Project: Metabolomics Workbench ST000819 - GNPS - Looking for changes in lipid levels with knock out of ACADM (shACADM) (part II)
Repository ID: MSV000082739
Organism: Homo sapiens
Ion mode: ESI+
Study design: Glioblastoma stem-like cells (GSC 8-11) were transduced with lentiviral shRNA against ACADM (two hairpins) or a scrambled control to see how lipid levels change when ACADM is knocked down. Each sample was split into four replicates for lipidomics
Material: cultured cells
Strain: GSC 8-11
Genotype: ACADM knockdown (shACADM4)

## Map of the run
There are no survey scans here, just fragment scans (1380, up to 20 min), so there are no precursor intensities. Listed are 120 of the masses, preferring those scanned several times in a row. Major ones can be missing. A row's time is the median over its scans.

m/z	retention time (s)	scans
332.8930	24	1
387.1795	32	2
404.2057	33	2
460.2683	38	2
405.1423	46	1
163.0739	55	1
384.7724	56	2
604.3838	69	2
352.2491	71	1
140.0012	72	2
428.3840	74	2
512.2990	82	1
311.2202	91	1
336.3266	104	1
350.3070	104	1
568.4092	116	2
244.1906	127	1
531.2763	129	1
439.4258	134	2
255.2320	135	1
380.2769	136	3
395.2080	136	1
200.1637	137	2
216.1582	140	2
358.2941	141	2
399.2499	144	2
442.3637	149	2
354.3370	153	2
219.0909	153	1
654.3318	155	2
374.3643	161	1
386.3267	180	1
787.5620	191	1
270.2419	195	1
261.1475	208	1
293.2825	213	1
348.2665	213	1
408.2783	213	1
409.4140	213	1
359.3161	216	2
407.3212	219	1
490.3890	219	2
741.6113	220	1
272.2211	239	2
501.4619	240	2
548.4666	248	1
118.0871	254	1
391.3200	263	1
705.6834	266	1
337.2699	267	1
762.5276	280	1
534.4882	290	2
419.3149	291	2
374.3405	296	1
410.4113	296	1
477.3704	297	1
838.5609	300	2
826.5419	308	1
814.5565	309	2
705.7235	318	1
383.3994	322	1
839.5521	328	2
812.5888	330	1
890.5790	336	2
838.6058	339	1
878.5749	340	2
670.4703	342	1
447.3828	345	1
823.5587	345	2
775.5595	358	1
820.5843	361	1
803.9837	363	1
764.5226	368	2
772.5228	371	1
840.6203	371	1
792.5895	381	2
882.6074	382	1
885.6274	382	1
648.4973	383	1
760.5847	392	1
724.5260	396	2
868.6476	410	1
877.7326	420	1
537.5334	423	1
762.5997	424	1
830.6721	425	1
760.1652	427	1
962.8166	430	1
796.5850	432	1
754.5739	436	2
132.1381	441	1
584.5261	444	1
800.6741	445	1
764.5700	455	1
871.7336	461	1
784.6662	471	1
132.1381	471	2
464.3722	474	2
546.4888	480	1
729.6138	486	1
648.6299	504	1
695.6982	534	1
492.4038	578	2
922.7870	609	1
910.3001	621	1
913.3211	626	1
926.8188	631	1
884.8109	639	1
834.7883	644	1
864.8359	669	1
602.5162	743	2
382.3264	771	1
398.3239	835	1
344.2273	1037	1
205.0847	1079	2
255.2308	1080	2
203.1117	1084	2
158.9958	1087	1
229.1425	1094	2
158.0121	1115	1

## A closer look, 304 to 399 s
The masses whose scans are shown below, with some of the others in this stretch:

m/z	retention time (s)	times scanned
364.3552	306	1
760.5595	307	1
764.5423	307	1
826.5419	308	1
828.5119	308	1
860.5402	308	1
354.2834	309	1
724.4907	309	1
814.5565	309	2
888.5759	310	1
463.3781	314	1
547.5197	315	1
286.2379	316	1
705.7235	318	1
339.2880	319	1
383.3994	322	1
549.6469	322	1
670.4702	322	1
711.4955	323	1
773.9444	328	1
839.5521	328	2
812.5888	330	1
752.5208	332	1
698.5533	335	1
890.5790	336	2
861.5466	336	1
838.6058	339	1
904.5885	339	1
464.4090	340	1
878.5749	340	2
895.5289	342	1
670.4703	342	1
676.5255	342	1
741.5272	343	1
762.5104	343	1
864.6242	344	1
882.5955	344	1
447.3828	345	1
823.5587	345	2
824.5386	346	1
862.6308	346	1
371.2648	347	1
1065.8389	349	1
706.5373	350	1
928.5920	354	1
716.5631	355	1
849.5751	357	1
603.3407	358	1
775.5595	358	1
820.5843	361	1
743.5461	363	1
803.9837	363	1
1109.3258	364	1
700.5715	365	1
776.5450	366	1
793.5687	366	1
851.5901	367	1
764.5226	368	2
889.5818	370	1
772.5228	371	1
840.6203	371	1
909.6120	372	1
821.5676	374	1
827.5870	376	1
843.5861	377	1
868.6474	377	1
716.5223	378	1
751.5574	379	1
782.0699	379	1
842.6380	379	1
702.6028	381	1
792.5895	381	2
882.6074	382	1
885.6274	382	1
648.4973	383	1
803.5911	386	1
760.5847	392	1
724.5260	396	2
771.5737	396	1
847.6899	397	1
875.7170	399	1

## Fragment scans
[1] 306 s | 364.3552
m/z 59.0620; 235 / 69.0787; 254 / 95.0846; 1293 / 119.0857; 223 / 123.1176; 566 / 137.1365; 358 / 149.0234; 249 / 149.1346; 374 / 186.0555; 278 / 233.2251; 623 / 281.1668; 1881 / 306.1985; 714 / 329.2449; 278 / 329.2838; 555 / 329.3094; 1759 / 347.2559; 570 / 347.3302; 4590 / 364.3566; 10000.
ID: Losses from the precursor: NH3 to 347.3302. By mass alone: 123.1176 C9H15+.

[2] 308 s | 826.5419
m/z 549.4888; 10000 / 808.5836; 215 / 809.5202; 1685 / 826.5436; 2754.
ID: Lipid PI 32:1 (C41H77O13P, [M+NH4]+); chains and positions are not fixed.
Peak formulas, by exact mass: 826.5436: C41H81NO13P+ (precursor); 809.5202: C41H78O13P+ loss of NH3; 549.4888: C35H65O4+

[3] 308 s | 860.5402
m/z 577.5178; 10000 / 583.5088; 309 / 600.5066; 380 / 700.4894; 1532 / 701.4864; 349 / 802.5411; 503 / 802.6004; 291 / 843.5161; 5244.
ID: Ion formula C46H80NNaO10P+; adduct and structure open. Another ion of the same compound would help confirm this.
Peak formulas, by exact mass: 843.5161: C46H77NaO10P+ loss of NH3

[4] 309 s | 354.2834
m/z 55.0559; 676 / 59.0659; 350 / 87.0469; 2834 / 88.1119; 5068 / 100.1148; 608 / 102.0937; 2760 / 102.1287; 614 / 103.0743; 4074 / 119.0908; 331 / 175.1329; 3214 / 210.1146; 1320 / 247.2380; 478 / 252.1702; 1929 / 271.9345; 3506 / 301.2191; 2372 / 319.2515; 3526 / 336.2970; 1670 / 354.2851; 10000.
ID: By mass alone: 102.1287 C6H16N+, 88.1119 C5H14N+.

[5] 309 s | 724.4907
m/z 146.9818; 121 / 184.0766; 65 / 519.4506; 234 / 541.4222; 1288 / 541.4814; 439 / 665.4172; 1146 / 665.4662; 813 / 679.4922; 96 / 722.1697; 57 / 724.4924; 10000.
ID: C38H72NNaO8P+; most likely C38H72NO8P as [M+Na]+. No structure assigned. Likely class: Glycerophospholipids.
Peak formulas, by exact mass: 724.4924: C38H72NNaO8P+ (precursor); 665.4172: C35H63NaO8P+ loss of C3H9N; 541.4814: C33H65O5+; 184.0766: C12H10NO+; 146.9818: C2H5NaO4P+

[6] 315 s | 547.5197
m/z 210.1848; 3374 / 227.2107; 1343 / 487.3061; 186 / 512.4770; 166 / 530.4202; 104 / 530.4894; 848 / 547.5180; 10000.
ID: The ion is best explained as C35H67N2O2+.
Peak formulas, by exact mass: 547.5180: C35H67N2O2+ (precursor); 227.2107: C13H27N2O+; 210.1848: C13H24NO+

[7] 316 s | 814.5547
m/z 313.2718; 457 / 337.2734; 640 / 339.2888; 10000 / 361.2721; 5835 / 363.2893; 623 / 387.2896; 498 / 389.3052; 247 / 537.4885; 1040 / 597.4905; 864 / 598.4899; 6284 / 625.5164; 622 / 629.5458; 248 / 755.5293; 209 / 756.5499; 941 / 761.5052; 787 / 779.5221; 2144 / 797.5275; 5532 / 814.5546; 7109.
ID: C44H81NO10P+; most likely C44H77O10P as [M+NH4]+. No structure assigned. Likely class: Glycerophospholipids.
Peak formulas, by exact mass: 814.5546: C44H81NO10P+ (precursor); 797.5275: C44H78O10P+ loss of NH3; 779.5221: C44H76O9P+ loss of H2O + NH3; 756.5499: C42H79NO8P+ loss of C2H2O2; 537.4885: C34H65O4+; 387.2896: C25H39O3+; 363.2893: C23H39O3+; 361.2721: C23H37O3+; 339.2888: C21H39O3+; 337.2734: C21H37O3+; 313.2718: C19H37O3+

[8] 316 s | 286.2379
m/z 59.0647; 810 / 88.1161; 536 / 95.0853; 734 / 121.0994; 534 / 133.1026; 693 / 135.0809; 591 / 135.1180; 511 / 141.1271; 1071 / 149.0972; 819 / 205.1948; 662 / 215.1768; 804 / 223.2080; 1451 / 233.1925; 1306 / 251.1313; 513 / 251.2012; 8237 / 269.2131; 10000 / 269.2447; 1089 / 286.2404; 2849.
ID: Losses from the precursor: H2O + NH3 to 251.2012. By mass alone: 95.0853 C7H11+.

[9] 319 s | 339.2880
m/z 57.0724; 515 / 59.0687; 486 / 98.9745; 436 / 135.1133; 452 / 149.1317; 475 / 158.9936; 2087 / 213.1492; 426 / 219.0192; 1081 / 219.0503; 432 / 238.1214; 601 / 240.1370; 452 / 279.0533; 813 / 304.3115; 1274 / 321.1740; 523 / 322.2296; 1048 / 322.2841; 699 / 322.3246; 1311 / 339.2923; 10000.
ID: By mass alone: 149.1317 C11H17+.

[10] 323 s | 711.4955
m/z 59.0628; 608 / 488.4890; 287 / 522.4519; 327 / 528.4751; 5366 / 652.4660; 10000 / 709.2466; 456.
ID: Ion formula probably C42H67N2O7+. Another ion of the same compound would help confirm this.
Peak formulas, by exact mass: 652.4660: C41H64O6+•

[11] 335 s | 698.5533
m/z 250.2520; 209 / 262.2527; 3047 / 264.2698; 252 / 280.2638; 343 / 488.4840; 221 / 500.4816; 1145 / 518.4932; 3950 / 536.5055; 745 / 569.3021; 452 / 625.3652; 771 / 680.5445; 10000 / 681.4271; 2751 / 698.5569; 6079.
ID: A weak lead: HexCer 34:2;O2, C40H75NO8, [M+H]+.
Peak formulas, by exact mass: 698.5569: C40H76NO8+ (precursor); 680.5445: C40H74NO7+ loss of H2O; 536.5055: C34H66NO3+; 518.4932: C34H64NO2+; 500.4816: C34H62NO+; 262.2527: C18H32N+

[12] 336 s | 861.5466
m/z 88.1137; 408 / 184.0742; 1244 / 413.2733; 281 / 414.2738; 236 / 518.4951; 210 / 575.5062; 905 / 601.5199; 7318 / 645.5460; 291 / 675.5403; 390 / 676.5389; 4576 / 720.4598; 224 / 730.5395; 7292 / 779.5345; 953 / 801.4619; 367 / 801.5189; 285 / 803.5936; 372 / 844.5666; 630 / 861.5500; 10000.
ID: C45H82O13P+; most likely C45H81O13P as [M+H]+. No structure assigned.
Peak formulas, by exact mass: 861.5500: C45H82O13P+ (precursor); 675.5403: C38H75O9+; 601.5199: C39H69O4+; 575.5062: C37H67O4+

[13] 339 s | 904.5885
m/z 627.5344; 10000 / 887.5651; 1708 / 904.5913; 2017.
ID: Probably PI 38:4, C47H83O13P, as [M+NH4]+.
Peak formulas, by exact mass: 904.5913: C47H87NO13P+ (precursor); 887.5651: C47H84O13P+ loss of NH3; 627.5344: C41H71O4+

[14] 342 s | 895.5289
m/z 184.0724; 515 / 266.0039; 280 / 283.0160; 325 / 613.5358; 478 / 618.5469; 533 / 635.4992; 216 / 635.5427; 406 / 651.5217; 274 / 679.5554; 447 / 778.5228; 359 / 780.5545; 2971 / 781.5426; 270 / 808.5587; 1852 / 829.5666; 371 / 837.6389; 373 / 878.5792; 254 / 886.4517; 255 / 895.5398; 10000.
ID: Ion formula probably C46H81NaO13P+.

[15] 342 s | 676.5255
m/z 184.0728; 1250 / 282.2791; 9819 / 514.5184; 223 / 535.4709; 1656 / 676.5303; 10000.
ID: A weak lead: PC O-29:1, C37H74NO7P, [M+H]+.
Peak formulas, by exact mass: 676.5303: C37H75NO7P+ (precursor); 535.4709: C34H63O4+; 282.2791: C18H36NO+; 184.0728: C5H15NO4P+

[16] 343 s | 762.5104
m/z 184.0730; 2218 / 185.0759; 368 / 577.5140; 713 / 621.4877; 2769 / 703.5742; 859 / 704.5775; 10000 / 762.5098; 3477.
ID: Ion formula C43H73NO8P+; adduct and structure open.

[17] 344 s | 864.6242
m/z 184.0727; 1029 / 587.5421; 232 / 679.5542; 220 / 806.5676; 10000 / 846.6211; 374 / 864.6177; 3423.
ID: A weak lead: Hex2Cer 34:1;O2, C46H87NO13, [M+H]+. The selected precursor is its M+2 isotope peak.

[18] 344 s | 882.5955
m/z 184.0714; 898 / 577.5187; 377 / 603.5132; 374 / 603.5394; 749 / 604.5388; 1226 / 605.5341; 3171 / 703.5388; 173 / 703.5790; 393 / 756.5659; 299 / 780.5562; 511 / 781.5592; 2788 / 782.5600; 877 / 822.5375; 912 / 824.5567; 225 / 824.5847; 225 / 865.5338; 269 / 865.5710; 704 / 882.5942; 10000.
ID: Ion formula probably C45H87NO13P+. The selected precursor is its M+2 isotope peak.

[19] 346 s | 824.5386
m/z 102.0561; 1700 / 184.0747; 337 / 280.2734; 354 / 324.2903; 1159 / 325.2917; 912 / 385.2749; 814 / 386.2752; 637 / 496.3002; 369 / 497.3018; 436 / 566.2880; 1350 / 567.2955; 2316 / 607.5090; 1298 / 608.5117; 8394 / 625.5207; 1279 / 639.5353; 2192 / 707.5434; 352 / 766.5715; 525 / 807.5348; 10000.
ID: Ion formula probably C45H79NO10P+.

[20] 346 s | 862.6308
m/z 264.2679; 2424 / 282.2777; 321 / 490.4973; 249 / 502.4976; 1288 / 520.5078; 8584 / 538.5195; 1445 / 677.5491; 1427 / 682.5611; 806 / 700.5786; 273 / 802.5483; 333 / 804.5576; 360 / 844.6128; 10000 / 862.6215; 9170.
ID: A weak lead: Hex2Cer 34:1;O2, C46H87NO13, [M+H]+.
Peak formulas, by exact mass: 862.6215: C46H88NO13+ (precursor); 844.6128: C46H86NO12+ loss of H2O; 682.5611: C40H76NO7+; 538.5195: C34H68NO3+; 520.5078: C34H66NO2+; 502.4976: C34H64NO+; 264.2679: C18H34N+

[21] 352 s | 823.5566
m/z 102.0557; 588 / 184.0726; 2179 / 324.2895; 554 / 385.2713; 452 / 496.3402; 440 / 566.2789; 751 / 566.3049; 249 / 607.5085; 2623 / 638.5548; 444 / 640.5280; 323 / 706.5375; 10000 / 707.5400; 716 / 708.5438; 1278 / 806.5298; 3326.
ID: Losses from the precursor: NH3 to 806.5298. By mass alone: 102.0557 C4H8NO2+.

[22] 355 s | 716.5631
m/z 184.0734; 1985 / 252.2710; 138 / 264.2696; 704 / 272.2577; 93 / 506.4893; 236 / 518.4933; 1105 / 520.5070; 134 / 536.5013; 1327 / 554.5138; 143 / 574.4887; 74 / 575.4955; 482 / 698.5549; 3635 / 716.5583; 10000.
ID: Losses from the precursor: H2O to 698.5549, C6H12O6 to 536.5013.

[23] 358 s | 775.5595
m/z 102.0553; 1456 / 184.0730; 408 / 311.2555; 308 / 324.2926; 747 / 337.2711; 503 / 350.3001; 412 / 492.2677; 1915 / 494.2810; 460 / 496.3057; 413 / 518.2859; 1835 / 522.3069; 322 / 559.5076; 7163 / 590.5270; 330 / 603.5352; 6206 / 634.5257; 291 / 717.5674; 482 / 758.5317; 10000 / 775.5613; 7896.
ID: Losses from the precursor: NH3 to 758.5317. By mass alone: 102.0553 C4H8NO2+.

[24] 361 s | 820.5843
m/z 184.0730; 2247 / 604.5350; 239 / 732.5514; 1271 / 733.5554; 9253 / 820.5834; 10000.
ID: C47H83NO8P+; most likely C47H82NO8P as [M+H]+. No structure assigned. Likely class: Glycerophospholipids.
Peak formulas, by exact mass: 820.5834: C47H83NO8P+ (precursor); 733.5554: C44H78O6P+ loss of C3H5NO2; 184.0730: C5H15NO4P+

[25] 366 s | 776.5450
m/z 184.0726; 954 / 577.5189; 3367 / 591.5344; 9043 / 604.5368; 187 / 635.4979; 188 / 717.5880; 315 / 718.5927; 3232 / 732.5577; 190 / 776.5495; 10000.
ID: PS 35:1, C41H78NO10P, [M+H]+; phosphatidylserine by its class-specific fragments.
Peak formulas, by exact mass: 776.5495: C41H79NO10P+ (precursor); 591.5344: C38H71O4+; 577.5189: C37H69O4+

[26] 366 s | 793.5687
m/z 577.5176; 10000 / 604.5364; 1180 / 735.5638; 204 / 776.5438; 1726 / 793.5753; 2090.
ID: Comes out with scan 25, and together they fit one molecule, C41H78NO10P, as [M+H]+ there and [M+NH4]+ here. A weak lead: PS 35:1, C41H78NO10P, [M+NH4]+. Another ion of the same compound would help confirm this.
Peak formulas, by exact mass: 793.5753: C41H82N2O10P+ (precursor); 776.5438: C41H79NO10P+ loss of NH3

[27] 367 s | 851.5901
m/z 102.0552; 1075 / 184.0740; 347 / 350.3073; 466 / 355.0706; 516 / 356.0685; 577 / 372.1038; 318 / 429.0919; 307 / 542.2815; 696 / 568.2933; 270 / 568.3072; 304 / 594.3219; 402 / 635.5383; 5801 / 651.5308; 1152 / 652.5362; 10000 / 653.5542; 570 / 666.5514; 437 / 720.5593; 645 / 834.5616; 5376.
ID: Losses from the precursor: NH3 to 834.5616. By mass alone: 102.0552 C4H8NO2+.

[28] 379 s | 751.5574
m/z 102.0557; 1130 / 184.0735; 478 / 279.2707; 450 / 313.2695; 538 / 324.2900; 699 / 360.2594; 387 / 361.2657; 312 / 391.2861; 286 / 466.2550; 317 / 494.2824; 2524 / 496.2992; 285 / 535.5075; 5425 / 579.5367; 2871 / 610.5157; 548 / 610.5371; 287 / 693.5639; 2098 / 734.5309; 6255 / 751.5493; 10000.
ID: Losses from the precursor: NH3 to 734.5309. By mass alone: 102.0557 C4H8NO2+.

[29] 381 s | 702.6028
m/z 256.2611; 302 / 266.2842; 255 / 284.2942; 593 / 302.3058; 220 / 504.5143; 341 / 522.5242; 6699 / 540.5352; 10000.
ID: Formula candidates: C44H80NO5+, score 0.74. If right, neutral C44H76O5, [M+NH4]+. If C44H80NO5+: fragment formulas: 540.5352 C34H70NO3+, 522.5242 C34H68NO2+, 284.2942 C18H38NO+.

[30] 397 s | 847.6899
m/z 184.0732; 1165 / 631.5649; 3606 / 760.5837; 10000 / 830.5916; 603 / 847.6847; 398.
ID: Probably PC 39:1, C47H92NO8P, as [M+NH4]+.
Peak formulas, by exact mass: 847.6847: C47H96N2O8P+ (precursor); 760.5837: C42H83NO8P+ loss of C5H13N; 184.0732: C5H15NO4P+

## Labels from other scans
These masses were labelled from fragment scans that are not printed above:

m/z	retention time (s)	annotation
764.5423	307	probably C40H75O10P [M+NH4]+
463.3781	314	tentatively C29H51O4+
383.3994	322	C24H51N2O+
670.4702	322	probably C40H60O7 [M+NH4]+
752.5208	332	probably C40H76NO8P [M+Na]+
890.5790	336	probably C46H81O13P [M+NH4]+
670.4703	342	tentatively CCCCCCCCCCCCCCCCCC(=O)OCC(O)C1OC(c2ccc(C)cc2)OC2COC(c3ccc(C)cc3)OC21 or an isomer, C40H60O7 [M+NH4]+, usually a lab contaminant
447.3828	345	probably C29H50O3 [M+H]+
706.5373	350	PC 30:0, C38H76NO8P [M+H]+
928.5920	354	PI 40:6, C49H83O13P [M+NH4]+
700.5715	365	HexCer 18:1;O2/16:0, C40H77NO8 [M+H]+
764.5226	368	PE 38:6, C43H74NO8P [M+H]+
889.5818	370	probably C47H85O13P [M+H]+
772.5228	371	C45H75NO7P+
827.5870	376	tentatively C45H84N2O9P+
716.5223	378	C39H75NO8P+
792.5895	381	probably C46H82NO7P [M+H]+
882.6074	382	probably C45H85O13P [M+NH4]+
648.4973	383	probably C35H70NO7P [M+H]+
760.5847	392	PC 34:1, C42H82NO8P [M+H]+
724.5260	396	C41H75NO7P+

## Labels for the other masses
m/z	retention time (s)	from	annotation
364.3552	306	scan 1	unlabelled
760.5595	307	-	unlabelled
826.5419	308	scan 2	PI 32:1, C41H77O13P [M+NH4]+
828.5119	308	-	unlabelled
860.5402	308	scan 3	probably C46H80NNaO10P+
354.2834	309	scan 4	unlabelled
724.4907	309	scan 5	probably C38H72NO8P [M+Na]+
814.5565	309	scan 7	probably C44H77O10P [M+NH4]+
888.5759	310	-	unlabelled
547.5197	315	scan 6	C35H67N2O2+
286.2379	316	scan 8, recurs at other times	unlabelled (perhaps background, or a peak's tail)
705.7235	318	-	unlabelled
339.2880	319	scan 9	unlabelled
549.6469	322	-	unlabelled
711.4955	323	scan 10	tentatively C42H67N2O7+
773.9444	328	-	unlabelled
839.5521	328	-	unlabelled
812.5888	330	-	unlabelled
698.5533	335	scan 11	tentatively HexCer 34:2;O2, C40H75NO8 [M+H]+
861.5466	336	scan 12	probably C45H81O13P [M+H]+
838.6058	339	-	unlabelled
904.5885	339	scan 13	likely PI 38:4, C47H83O13P [M+NH4]+
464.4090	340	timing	probably [M+NH4]+ of the molecule that gives 447.3828 (C29H50O3)
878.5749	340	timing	probably [M+NH4]+ of the molecule that gives 861.5466 (C45H81O13P)
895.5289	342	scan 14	tentatively C46H81NaO13P+
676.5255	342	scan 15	tentatively PC O-29:1, C37H74NO7P [M+H]+
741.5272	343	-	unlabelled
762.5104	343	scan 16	probably C43H73NO8P+
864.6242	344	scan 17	perhaps an isotope peak of C46H88NO13+
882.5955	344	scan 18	perhaps an isotope peak of C45H87NO13P+
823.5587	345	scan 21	unlabelled
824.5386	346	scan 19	tentatively C45H79NO10P+
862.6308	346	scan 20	tentatively Hex2Cer 34:1;O2, C46H87NO13 [M+H]+
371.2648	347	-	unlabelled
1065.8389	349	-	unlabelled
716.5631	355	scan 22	unlabelled
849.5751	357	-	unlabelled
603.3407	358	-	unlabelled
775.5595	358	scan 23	unlabelled
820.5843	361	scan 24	probably C47H82NO8P [M+H]+
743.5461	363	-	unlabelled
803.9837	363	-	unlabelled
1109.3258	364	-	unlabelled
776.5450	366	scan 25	PS 35:1, C41H78NO10P [M+H]+
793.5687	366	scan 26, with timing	probably [M+NH4]+ of the molecule that gives 776.5450 (PS 35:1)
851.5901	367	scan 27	unlabelled
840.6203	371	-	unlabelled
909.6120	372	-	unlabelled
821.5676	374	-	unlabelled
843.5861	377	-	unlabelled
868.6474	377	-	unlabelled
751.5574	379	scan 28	unlabelled
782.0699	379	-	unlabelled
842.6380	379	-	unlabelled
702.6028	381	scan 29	unlabelled
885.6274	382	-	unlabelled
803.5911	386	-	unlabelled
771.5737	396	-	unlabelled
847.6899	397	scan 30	likely PC 39:1, C47H92NO8P [M+NH4]+
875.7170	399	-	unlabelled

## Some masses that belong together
- At 336 s, 2 masses probably come from one molecule, C45H81O13P: 861.5466 [M+H]+ and 878.5749 [M+NH4]+.
- At 345 s, 2 masses probably come from one molecule, C29H50O3: 447.3828 [M+H]+ and 464.4090 [M+NH4]+.
- At 366 s, 2 masses probably come from one molecule, PS 35:1 (C41H78NO10P): 776.5450 [M+H]+ and 793.5687 [M+NH4]+.